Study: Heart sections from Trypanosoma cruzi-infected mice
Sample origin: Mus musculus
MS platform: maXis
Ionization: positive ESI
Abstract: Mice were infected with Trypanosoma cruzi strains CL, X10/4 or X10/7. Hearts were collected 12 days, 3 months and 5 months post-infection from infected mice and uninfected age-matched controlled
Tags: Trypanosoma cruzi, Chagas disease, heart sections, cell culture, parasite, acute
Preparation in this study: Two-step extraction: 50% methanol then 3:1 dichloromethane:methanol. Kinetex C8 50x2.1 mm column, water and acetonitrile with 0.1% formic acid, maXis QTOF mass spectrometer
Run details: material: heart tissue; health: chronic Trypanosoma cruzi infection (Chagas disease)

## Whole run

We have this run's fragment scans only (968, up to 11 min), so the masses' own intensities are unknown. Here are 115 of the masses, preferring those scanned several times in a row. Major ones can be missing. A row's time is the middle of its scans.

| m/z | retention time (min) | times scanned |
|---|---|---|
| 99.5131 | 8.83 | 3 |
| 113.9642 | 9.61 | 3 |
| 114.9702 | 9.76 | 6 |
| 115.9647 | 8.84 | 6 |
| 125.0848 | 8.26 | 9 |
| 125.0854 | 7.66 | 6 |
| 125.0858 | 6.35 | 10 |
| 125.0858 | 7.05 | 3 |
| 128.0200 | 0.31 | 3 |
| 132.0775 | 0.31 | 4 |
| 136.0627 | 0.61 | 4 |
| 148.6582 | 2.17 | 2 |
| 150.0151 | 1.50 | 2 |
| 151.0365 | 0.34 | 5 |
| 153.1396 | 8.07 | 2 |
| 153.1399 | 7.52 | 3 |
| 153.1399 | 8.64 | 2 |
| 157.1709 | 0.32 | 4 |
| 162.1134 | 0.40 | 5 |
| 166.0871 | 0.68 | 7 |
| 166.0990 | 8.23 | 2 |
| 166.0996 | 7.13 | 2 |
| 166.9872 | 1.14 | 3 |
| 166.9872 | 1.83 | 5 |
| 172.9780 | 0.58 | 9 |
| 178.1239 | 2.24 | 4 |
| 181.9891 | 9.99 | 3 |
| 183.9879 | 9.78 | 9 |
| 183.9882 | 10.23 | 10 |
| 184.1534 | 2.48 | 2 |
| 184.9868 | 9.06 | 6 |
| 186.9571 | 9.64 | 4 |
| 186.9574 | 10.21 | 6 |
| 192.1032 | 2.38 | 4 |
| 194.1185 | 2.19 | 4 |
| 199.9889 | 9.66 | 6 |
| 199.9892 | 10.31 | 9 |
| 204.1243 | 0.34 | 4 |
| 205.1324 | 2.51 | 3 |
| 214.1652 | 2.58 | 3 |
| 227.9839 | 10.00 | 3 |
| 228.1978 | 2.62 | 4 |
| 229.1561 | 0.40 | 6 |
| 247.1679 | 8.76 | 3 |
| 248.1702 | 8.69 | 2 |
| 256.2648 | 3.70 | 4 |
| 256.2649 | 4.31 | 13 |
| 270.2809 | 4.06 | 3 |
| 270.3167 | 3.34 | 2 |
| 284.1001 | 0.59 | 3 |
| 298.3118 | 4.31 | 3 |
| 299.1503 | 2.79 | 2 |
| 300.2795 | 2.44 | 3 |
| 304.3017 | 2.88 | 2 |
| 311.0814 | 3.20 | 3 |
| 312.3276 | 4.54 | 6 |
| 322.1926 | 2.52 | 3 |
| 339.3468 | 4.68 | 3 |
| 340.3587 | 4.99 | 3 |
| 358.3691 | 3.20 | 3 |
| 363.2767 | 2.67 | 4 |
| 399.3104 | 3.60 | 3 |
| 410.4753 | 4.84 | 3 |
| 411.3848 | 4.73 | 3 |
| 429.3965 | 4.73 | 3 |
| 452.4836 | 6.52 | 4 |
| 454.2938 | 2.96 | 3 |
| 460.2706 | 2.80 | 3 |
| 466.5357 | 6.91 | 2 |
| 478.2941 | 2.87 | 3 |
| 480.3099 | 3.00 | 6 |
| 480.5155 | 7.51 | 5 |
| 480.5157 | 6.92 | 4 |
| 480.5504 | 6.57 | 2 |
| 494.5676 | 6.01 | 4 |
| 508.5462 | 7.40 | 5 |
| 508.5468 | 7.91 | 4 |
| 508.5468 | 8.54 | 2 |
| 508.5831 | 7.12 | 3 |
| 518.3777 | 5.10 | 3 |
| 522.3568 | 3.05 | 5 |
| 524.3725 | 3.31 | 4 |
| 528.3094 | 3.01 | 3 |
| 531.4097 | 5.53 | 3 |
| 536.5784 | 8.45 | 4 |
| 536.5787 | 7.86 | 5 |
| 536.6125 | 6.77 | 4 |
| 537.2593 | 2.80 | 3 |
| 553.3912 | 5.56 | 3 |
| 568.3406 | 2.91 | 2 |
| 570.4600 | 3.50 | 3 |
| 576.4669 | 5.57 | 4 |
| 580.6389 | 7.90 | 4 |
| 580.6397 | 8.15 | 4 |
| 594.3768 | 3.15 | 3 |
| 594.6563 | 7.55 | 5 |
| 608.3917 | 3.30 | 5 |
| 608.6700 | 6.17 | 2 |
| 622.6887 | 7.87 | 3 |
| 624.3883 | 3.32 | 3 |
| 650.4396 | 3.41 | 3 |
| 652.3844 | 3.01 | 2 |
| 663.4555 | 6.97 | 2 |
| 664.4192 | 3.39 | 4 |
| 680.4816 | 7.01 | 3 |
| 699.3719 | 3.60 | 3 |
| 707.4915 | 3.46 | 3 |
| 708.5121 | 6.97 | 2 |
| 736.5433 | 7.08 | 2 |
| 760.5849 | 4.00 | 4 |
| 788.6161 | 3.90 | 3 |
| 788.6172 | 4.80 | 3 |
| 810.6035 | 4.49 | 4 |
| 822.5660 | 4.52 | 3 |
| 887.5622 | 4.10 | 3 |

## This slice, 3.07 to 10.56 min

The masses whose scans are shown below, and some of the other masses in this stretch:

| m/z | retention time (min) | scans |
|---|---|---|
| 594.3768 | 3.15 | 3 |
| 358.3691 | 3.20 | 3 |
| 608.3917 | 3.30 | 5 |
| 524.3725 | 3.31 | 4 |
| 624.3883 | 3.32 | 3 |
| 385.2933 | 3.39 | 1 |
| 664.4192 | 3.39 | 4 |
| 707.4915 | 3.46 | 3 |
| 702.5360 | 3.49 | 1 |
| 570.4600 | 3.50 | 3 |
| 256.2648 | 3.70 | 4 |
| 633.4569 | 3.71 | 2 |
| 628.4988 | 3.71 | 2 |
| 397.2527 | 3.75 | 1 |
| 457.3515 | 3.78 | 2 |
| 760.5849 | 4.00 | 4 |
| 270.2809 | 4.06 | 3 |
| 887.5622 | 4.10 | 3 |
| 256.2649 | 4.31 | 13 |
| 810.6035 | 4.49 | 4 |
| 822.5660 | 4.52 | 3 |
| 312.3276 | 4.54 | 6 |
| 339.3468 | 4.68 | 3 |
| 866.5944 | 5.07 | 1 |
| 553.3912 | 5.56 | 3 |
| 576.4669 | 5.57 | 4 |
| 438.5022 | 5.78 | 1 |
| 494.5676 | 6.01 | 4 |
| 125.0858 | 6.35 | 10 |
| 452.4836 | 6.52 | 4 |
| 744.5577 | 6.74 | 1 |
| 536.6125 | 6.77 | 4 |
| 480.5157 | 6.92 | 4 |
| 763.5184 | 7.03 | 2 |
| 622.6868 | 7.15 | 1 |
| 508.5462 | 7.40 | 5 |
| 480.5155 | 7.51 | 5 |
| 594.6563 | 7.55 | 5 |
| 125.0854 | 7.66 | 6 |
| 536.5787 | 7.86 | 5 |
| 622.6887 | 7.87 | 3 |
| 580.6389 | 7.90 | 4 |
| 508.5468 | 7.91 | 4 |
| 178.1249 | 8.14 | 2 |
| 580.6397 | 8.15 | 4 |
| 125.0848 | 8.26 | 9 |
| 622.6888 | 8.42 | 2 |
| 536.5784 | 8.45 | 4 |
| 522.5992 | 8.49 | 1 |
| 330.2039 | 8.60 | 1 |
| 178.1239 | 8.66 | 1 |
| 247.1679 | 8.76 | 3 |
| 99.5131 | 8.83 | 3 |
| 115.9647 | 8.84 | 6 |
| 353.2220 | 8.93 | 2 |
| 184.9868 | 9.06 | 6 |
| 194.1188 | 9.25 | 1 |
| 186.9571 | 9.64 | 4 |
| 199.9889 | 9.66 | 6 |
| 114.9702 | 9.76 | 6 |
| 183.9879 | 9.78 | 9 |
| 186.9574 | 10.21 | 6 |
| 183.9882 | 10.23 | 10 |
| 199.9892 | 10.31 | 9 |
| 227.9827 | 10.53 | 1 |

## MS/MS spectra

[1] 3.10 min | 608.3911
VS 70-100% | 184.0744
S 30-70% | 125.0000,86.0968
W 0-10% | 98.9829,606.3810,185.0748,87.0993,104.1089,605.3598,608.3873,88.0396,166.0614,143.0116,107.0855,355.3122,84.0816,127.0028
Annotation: A weak lead: PC 22:1;O, C30H58NO9P, [M+H]+. Confidence 0.64.
Annotated peaks:
- m/z 184.0744 C5H15NO4P+
- m/z 125.0000 C2H6O4P+
- m/z 86.0968 C5H12N+

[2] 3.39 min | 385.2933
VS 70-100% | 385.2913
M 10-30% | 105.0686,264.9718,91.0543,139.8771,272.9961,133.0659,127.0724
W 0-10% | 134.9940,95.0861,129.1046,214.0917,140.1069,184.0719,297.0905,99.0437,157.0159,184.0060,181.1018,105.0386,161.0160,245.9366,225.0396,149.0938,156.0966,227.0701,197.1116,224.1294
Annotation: Low-mass fragments fit 95.0861 C7H11+, 91.0543 C7H7+. Formula: undetermined. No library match.

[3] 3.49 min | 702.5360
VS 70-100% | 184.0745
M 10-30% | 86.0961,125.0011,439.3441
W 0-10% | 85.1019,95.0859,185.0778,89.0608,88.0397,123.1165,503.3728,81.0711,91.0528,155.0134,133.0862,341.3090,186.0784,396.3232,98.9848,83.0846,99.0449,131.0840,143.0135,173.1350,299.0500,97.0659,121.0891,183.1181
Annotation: Low-mass fragments fit 123.1165 C9H15+, 95.0859 C7H11+, 89.0608 C4H9O2+, 88.0397 C3H6NO2+, 86.0961 C5H12N+, 85.1019 C6H13+. Formula: undetermined. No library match.

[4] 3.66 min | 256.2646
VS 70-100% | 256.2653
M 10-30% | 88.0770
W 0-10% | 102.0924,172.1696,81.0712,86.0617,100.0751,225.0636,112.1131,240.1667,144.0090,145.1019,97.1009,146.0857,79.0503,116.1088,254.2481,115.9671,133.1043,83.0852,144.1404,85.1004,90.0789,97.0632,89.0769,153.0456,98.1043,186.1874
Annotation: Likely formula C16H33NO ([M+H]+, ion C16H34NO+). Confidence 0.83. Class: Fatty Acyls.
Annotated peaks:
- m/z 256.2653 C16H34NO+ precursor
- m/z 172.1696 C10H22NO+
- m/z 112.1131 C7H14N+
- m/z 102.0924 C5H12NO+
- m/z 100.0751 C5H10NO+
- m/z 97.1009 C7H13+
- m/z 88.0770 C4H10NO+
- m/z 85.1004 C6H13+
- m/z 83.0852 C6H11+
- m/z 81.0712 C6H9+

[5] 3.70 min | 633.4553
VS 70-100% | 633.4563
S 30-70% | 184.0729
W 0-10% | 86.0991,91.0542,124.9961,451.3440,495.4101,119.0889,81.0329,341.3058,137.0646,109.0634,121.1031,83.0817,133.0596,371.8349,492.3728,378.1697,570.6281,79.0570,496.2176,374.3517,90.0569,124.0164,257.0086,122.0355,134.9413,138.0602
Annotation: Low-mass fragments fit 91.0542 C7H7+. Formula: undetermined. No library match.

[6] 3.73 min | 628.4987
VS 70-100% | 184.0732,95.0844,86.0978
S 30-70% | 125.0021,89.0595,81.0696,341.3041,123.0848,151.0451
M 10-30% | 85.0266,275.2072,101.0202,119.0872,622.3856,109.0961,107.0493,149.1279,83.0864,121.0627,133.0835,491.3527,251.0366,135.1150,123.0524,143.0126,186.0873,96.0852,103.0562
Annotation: Low-mass fragments fit 149.1279 C6H17N2O2+, 89.0595 C4H9O2+, 83.0864 C6H11+, 81.0696 C6H9+. Formula: undetermined. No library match.

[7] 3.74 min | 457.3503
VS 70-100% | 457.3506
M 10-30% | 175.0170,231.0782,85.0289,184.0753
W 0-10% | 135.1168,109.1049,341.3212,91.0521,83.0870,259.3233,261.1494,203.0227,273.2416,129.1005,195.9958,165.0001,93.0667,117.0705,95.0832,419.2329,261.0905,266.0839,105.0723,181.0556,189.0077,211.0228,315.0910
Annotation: Low-mass fragments fit 135.1168 C10H15+, 117.0705 C9H9+, 85.0289 C4H5O2+. Formula: undetermined. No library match.

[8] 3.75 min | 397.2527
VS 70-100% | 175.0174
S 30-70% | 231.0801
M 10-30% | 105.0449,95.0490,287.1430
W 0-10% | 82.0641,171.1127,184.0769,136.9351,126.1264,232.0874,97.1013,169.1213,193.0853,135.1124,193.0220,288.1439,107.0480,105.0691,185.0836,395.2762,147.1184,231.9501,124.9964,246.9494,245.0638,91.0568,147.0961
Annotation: Low-mass fragments fit 135.1124 C5H15N2O2+, 105.0449 C6H5N2+, 97.1013 C7H13+. Candidate ion formulas, none certain: C21H37N2O3S+ 0.19. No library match.

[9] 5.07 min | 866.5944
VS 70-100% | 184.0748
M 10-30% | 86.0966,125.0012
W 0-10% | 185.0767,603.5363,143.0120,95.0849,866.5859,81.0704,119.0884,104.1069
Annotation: A weak lead: PC 40:6;O2, C48H84NO10P, [M+H]+. Confidence 0.70.
Annotated peaks:
- m/z 866.5859 C48H85NO10P+ precursor
- m/z 184.0748 C5H15NO4P+
- m/z 125.0012 C2H6O4P+
- m/z 86.0966 C5H12N+

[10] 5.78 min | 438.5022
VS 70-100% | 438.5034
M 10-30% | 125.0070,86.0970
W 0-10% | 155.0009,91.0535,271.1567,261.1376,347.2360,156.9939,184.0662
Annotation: Ion formula probably C30H64N+. This scan alone may not settle the call.

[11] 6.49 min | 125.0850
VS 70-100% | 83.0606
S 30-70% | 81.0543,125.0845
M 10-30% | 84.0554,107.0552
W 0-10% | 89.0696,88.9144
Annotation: Formula: undetermined. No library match.

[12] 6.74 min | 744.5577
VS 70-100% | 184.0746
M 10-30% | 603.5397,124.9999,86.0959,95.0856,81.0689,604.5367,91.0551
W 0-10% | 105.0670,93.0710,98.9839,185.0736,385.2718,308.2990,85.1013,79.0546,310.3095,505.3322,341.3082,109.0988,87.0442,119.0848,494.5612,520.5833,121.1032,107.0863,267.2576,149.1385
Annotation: Ion formula probably C41H79NO8P+. Confidence 0.86. Class: Glycerophospholipids.
Annotated peaks:
- m/z 603.5397 C39H71O4+
- m/z 505.3322 C26H50O7P+
- m/z 385.2718 C18H42O6P+
- m/z 310.3095 C20H40NO+
- m/z 184.0746 C5H15NO4P+
- m/z 124.9999 C2H6O4P+
- m/z 98.9839 H4O4P+
- m/z 95.0856 C7H11+
- m/z 93.0710 C7H9+
- m/z 91.0551 C7H7+
- m/z 86.0959 C5H12N+
- m/z 85.1013 C6H13+
- m/z 79.0546 C6H7+

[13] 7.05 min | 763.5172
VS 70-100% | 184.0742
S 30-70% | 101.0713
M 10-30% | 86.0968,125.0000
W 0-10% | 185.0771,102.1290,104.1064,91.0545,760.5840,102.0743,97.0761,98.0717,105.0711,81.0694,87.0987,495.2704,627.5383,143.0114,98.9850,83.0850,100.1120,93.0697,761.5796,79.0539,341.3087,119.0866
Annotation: Low-mass fragments fit 101.0713 C4H9N2O+, 86.0968 C5H12N+. Formula: undetermined. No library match.

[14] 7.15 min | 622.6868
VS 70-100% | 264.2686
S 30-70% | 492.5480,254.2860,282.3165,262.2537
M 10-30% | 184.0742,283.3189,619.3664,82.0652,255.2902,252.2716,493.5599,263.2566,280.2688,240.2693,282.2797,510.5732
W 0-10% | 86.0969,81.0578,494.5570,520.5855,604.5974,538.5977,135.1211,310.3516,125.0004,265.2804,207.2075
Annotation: The ion is C42H88NO+. This scan alone may not settle the call.

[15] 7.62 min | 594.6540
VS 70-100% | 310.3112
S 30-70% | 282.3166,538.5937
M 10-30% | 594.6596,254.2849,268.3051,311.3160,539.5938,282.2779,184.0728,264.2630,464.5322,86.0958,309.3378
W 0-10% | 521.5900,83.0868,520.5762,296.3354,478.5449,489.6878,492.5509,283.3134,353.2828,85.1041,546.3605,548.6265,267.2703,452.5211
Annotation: Ion formula probably C40H84NO+.

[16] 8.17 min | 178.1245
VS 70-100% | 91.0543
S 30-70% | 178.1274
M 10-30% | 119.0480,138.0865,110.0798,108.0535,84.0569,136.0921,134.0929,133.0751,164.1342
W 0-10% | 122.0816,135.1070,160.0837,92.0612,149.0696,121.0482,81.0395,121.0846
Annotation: Low-mass fragments fit 91.0543 C7H7+. Formula: undetermined. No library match.

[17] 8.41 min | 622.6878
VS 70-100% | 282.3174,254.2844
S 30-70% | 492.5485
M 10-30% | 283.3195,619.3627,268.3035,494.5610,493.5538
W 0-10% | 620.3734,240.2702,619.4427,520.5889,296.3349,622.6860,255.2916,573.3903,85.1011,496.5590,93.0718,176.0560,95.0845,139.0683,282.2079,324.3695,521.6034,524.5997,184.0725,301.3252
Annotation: The ion is C42H88NO+. This scan alone may not settle the call. Confidence 0.91.
Annotated peaks:
- m/z 622.6860 C42H88NO+ precursor
- m/z 521.6034 C37H77+
- m/z 492.5485 C34H70N+
- m/z 282.3174 C19H40N+
- m/z 254.2844 C17H36N+
- m/z 240.2702 C16H34N+
- m/z 85.1011 C6H13+

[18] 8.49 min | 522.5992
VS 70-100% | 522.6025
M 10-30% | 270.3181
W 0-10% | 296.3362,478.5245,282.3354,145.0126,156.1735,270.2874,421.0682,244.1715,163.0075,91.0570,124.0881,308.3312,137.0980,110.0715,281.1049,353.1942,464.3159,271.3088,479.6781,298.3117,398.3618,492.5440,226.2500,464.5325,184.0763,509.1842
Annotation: Ion formula probably C36H76N+.

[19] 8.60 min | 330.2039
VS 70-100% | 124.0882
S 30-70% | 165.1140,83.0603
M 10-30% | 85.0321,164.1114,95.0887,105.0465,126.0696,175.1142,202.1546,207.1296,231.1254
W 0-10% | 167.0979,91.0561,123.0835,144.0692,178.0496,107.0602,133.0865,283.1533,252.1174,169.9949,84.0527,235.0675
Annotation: Low-mass fragments fit 107.0602 C6H7N2+, 83.0603 C4H7N2+. Formula: undetermined. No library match.

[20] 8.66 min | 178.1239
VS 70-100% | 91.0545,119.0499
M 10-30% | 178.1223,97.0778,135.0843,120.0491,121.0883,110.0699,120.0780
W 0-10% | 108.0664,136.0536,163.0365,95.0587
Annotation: The ion is C11H16NO+. This scan alone may not settle the call. Confidence 0.96.
Annotated peaks:
- m/z 178.1223 C11H16NO+ precursor
- m/z 121.0883 C8H11N+•
- m/z 119.0499 C8H7O+
- m/z 91.0545 C7H7+
Ranked candidates for C11H16NO [M]+:
- (2-formylphenyl)methyl-trimethylazanium, C[N+](C)(C)Cc1ccccc1C=O (0.34)
- (4-formylphenyl)methyl-trimethylazanium, C[N+](C)(C)Cc1ccc(C=O)cc1 (0.22)
- trimethyl-(2-oxo-1-phenylethyl)azanium, C[N+](C)(C)C(C=O)c1ccccc1 (0.05)
- trimethyl(phenacyl)azanium, C[N+](C)(C)CC(=O)c1ccccc1 (0.04)
- other (0.35)

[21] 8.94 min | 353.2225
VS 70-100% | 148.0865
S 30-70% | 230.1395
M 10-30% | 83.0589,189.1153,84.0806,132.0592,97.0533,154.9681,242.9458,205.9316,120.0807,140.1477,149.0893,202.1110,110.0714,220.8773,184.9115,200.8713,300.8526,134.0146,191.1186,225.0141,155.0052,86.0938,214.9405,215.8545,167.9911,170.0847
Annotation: Ion formula probably C22H29N2O2+. Some main peaks are unassigned, so the spectrum may be mixed.

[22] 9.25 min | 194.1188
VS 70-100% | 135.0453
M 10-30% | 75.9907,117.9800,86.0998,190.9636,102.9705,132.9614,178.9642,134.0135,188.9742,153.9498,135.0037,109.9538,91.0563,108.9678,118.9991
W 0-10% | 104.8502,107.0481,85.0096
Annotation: Ion formula probably C11H16NO2+. This scan alone may not settle the call. Some main peaks are unassigned, so the spectrum may be mixed.

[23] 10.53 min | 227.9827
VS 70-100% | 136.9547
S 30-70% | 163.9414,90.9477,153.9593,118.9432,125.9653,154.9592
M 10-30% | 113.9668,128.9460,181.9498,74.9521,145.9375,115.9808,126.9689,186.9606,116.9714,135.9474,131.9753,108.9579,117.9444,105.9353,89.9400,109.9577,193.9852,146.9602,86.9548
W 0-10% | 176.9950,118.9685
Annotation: Reads as inorganic or metal-containing ion. Confidence 0.80.

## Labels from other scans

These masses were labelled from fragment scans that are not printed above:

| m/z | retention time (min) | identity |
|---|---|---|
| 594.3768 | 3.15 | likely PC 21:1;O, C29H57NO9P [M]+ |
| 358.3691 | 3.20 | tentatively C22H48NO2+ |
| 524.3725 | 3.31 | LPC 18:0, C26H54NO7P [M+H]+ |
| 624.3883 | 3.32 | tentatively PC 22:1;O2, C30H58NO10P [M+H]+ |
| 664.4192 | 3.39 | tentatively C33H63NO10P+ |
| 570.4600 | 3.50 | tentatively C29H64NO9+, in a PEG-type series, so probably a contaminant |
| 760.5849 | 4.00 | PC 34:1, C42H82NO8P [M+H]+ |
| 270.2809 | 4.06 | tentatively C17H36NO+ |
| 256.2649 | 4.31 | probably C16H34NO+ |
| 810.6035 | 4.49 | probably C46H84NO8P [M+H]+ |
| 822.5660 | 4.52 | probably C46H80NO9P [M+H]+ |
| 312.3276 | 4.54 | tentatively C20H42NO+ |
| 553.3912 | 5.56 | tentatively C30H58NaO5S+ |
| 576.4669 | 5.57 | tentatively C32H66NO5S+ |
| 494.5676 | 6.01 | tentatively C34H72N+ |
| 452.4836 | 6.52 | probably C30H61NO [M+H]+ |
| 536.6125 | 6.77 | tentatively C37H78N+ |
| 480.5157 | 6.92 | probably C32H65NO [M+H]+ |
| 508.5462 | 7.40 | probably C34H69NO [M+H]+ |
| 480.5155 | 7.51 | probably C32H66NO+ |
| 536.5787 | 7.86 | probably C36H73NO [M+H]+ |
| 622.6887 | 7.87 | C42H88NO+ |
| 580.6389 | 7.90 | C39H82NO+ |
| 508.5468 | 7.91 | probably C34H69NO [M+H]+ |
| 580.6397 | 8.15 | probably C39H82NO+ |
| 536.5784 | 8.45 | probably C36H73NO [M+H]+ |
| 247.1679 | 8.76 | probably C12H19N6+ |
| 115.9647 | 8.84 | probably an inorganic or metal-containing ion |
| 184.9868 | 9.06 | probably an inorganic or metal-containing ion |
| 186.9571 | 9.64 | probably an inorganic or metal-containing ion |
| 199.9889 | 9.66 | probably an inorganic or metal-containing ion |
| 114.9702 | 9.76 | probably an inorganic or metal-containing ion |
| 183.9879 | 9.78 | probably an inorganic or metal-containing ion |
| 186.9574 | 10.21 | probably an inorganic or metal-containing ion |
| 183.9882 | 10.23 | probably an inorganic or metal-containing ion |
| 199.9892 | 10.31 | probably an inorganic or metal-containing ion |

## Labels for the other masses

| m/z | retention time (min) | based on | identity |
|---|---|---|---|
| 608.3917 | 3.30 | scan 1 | tentatively PC 22:1;O, C30H58NO9P [M+H]+ |
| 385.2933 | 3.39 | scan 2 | not assigned |
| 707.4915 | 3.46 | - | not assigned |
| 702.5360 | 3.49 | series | likely a PEG-type polymer or detergent, in a series 44.026 Da apart in neutral mass |
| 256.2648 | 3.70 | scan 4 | probably C16H33NO [M+H]+ |
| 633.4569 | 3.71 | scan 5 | not assigned |
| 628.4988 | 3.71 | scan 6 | not assigned |
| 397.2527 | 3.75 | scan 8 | not assigned |
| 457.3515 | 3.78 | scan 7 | not assigned |
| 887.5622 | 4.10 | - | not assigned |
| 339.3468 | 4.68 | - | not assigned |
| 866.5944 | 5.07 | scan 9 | tentatively PC 40:6;O2, C48H84NO10P [M+H]+ |
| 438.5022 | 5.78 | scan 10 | tentatively C30H64N+ |
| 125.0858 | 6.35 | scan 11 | not assigned |
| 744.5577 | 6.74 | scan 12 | tentatively C41H79NO8P+ |
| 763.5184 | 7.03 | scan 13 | not assigned |
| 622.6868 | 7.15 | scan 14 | probably C42H88NO+ |
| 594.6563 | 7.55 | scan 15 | tentatively C40H84NO+ |
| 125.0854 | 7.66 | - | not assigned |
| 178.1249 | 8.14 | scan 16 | not assigned |
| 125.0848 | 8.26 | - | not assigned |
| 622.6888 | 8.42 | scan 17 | probably C42H88NO+ |
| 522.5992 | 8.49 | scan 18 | tentatively C36H76N+ |
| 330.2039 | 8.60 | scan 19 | not assigned |
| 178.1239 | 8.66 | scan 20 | probably C11H16NO+ |
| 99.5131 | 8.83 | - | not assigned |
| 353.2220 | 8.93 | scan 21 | tentatively C22H29N2O2+ (the spectrum may be mixed) |
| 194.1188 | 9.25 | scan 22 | tentatively C11H16NO2+ (the spectrum may be mixed) |
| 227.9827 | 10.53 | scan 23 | probably an inorganic or metal-containing ion |